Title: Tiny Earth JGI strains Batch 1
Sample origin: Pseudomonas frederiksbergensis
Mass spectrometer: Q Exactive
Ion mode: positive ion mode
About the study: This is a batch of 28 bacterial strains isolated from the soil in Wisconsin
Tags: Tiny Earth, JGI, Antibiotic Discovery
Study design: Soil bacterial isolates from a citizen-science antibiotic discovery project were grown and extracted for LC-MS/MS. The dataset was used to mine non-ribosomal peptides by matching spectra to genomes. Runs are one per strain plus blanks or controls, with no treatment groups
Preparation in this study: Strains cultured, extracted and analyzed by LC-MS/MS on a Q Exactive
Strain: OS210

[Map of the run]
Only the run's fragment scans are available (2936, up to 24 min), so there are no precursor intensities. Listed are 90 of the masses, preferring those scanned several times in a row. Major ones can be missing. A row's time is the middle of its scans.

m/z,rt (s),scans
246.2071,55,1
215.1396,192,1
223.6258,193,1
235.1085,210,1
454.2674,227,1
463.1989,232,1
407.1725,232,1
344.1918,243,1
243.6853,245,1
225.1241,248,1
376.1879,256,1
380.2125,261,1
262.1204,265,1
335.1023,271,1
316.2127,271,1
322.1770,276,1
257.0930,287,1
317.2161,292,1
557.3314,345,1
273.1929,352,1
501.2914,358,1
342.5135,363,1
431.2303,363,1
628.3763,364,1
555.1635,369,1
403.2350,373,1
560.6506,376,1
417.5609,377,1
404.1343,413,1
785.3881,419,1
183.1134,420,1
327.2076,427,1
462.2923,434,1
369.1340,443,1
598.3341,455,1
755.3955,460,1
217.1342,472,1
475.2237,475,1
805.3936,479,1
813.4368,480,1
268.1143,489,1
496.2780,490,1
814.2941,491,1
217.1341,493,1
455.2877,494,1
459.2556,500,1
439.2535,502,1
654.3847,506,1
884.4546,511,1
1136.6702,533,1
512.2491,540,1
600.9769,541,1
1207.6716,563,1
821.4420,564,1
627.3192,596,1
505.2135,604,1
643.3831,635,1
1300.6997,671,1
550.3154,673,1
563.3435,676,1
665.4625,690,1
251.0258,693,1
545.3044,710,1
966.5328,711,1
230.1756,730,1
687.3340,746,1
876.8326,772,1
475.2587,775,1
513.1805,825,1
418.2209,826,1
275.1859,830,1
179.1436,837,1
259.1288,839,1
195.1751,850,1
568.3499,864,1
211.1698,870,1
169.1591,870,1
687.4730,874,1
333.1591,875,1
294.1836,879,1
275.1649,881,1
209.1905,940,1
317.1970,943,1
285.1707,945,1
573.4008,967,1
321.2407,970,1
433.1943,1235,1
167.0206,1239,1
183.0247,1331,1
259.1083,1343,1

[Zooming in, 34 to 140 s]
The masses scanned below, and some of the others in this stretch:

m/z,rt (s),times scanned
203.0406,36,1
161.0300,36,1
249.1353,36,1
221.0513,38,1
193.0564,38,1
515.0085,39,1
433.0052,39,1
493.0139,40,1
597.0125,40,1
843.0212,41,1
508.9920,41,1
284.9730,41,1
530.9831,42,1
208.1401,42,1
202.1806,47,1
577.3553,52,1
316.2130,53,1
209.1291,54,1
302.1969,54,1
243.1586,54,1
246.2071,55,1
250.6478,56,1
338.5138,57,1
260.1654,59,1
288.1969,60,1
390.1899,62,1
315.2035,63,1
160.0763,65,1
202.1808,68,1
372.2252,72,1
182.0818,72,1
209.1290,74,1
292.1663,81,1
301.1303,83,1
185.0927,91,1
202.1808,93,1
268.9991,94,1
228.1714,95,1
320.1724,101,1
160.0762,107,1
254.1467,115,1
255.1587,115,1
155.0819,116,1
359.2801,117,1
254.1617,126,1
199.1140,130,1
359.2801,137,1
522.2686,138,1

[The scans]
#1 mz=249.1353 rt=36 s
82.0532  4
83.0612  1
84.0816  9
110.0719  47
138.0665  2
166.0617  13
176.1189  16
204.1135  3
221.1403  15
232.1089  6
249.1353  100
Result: The ion is C12H17N4O2+.

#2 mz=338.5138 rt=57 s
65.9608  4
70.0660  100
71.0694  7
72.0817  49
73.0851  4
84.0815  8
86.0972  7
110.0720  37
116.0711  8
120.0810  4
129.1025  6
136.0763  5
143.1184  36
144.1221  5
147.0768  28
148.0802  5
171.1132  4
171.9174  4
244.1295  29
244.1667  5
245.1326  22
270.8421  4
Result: Fragments with one fitting formula: 129.1025 C6H13N2O+, 116.0711 C5H10NO2+, 110.0720 C5H8N3+, 86.0972 C5H12N+, 84.0815 C5H10N+. Often a marker: 110.0720 (histidine immonium); isomers are possible. Formula: undetermined. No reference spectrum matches.

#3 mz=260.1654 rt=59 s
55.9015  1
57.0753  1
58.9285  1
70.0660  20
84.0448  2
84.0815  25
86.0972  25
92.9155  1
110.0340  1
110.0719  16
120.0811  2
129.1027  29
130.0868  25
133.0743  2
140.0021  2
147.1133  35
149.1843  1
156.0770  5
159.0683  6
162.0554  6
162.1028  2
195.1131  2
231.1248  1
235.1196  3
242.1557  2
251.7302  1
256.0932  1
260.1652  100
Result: C16H22NO2+; most likely C16H21NO2 as [M+H]+. No structure assigned.

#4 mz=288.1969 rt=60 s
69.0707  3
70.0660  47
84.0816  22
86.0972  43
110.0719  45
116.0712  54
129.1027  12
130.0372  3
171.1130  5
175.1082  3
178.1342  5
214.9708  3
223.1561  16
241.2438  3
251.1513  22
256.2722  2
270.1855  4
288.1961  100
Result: Ion formula probably C18H26NO2+.

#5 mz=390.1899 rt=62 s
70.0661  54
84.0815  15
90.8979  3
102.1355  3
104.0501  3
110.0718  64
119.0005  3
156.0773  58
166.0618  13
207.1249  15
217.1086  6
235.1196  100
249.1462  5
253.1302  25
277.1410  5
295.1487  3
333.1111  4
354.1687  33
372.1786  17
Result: C17H24N7O4+; most likely C17H23N7O4 as [M+H]+. No structure assigned. Class: Carboxylic acids and derivatives.
Ranked candidates for C17H23N7O4 [M+H]+:
- NC(Cc1cnc[nH]1)C(=O)N1CCCC1C(=O)NC(Cc1cnc[nH]1)C(=O)O (0.13)
- O=C(O)C(Cc1cnc[nH]1)NC(=O)C(Cc1cnc[nH]1)NC(=O)C1CCCN1 (0.10)
- something else (0.77)

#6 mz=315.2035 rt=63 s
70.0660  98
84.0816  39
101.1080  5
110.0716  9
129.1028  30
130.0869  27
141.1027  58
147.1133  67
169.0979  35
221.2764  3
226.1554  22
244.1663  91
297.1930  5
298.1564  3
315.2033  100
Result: [M+H]+ of alanylprolyllysine (C14H26N4O4); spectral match. CC(N)C(=O)N1CCCC1C(=O)NC(CCCCN)C(=O)O Stereochemistry is not determined.

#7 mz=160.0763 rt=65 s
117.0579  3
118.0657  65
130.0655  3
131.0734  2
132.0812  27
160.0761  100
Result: C10H10NO+; most likely C10H9NO as [M+H]+. No structure assigned. Class: Indoles and derivatives.
Ranked candidates for C10H9NO [M+H]+:
- Indole-3-acetaldehyde, O=CCc1c[nH]c2ccccc12 (0.14)
- something else (0.86)

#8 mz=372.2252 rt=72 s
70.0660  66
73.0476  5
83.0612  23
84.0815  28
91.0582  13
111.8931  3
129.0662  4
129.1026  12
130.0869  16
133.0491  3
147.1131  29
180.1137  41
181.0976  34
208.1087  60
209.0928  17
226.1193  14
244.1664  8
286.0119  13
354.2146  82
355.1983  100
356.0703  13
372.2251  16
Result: C16H30N5O5+; most likely C16H29N5O5 as [M+H]+. No structure assigned.
Ranked candidates for C16H29N5O5 [M+H]+:
- Gln-Pro-Lys, NCCCCC(NC(=O)C1CCCN1C(=O)C(N)CCC(N)=O)C(=O)O (0.24)
- something else (0.76)

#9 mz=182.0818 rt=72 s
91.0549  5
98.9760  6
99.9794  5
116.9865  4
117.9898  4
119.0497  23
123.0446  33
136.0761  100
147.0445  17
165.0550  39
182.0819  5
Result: C9H11NO3, seen as [M+H]+. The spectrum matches Tyrosine, NC(Cc1ccc(O)cc1)C(=O)O (MSI level 2).

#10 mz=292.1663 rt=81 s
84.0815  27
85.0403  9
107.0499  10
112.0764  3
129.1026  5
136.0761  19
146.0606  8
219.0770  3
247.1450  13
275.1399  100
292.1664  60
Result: The ion is C15H22N3O3+. Class: Carboxylic acids and derivatives.

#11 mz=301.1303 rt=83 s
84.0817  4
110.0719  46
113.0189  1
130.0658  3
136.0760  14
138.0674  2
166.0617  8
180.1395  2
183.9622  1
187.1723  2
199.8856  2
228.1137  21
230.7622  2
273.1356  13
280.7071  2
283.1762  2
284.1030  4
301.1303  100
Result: Losses from the precursor: CO to 273.1356. The ion is C15H17N4O3+.
Ranked candidates:
- YH dipeptide, NC(Cc1ccc(O)cc1)C(=O)NC(Cc1cnc[nH]1)C(=O)O as [M+H-H2O]+ (0.24)
- histidyltyrosine, NC(Cc1cnc[nH]1)C(=O)NC(Cc1ccc(O)cc1)C(=O)O as [M+H-H2O]+ (0.05)
- O=C1NC(Cc2cnc[nH]2)C(=O)NC1Cc1ccc(O)cc1 as [M+H]+ (in silico) (0.03)
- something else (0.68)

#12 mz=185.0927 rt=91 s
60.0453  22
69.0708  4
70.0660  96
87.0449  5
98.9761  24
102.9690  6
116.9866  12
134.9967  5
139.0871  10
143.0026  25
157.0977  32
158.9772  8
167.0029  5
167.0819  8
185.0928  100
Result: C8H13N2O3+; most likely C8H12N2O3 as [M+H]+. No structure assigned. Class: Carboxylic acids and derivatives.
Ranked candidates for C8H12N2O3 [M+H]+:
- O=C1NC(CO)C(=O)N2CCCC12 (0.34)
- something else (0.66)

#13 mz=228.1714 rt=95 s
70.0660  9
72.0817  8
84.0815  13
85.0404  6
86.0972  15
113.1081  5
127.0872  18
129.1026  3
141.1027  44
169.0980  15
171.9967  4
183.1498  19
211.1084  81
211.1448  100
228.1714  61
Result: The ion is C11H22N3O2+.

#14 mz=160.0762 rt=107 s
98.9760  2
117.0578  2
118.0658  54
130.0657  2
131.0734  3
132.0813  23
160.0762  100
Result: C10H10NO+; most likely C10H9NO as [M+H]+. No structure assigned. Class: Indoles and derivatives.
Ranked candidates for C10H9NO [M+H]+:
- Indole-3-acetaldehyde, O=CCc1c[nH]c2ccccc12 (0.14)
- something else (0.86)

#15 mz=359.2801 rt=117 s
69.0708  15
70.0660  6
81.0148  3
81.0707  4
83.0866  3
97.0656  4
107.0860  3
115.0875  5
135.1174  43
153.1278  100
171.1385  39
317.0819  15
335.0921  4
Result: C20H39O5+; most likely C20H38O5 as [M+H]+. No structure assigned. Class: Fatty Acyls.

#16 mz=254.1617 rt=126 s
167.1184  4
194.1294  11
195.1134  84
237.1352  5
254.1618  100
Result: The ion is C11H20N5O2+. Class: Carboxylic acids and derivatives.

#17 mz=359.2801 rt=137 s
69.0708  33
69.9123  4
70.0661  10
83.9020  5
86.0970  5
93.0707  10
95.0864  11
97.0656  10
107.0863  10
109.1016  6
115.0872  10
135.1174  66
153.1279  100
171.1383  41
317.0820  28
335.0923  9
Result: Fragments with one fitting formula: 171.1383 C10H19O2+, 153.1279 C10H17O+, 135.1174 C10H15+, 95.0864 C7H11+, 93.0707 C7H9+. Formula: undetermined. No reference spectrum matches.

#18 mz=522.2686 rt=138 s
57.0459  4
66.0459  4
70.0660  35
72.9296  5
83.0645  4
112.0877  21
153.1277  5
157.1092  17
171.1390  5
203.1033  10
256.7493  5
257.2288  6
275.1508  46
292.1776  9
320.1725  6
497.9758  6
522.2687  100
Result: C23H36N7O7+; most likely C23H35N7O7 as [M+H]+. No structure assigned. Class: Polypeptides.
Ranked candidates for C23H35N7O7 [M+H]+:
- N=C(N)NCCCC(N)C(=O)NC(Cc1ccc(O)cc1)C(=O)N1CCCC1C(=O)NC(CO)C(=O)O (in silico) (0.17)
- something else (0.83)

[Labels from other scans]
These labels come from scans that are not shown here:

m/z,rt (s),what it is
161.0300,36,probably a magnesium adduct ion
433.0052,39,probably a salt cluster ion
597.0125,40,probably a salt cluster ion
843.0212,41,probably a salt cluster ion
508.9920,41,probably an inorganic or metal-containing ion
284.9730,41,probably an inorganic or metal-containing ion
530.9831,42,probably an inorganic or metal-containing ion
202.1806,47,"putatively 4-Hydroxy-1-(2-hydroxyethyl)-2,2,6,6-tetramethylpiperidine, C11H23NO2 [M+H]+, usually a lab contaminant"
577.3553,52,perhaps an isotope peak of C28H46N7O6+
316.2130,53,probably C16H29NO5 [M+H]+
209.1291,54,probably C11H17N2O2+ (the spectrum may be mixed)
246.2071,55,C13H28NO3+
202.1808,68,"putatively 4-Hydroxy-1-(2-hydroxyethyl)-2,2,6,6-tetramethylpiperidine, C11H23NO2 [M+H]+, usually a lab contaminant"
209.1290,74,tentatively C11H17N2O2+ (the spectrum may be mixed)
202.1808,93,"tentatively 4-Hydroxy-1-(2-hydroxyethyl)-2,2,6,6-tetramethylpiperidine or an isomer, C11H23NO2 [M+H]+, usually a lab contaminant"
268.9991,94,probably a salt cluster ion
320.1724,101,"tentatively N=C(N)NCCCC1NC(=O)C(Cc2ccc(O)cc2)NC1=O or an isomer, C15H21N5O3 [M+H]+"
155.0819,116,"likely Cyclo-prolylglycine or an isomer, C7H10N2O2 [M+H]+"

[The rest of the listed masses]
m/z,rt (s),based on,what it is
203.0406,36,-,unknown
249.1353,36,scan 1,C12H17N4O2+
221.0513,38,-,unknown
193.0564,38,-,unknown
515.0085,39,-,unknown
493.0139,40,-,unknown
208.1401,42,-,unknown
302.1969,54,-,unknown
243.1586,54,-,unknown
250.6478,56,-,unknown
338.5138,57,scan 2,unknown
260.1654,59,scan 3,probably C16H21NO2 [M+H]+
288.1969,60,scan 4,tentatively C18H26NO2+
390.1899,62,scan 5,probably C17H23N7O4 [M+H]+
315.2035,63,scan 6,"putatively alanylprolyllysine, C14H26N4O4 [M+H]+"
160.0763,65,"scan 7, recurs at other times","probably C10H9NO [M+H]+ (perhaps background, or a peak's tail)"
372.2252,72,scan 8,probably C16H29N5O5 [M+H]+
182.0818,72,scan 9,"putatively Tyrosine, C9H11NO3 [M+H]+"
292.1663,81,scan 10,C15H22N3O3+
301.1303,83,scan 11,C15H17N4O3+
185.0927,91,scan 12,probably C8H12N2O3 [M+H]+
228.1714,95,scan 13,C11H22N3O2+
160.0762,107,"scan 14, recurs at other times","probably C10H9NO [M+H]+ (perhaps background, or a peak's tail)"
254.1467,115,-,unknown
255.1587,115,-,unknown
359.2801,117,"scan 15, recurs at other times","probably C20H38O5 [M+H]+ (perhaps background, or a peak's tail)"
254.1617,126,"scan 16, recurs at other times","C11H20N5O2+ (perhaps background, or a peak's tail)"
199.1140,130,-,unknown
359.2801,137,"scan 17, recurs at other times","unknown (perhaps background, or a peak's tail)"
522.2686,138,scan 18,probably C23H35N7O7 [M+H]+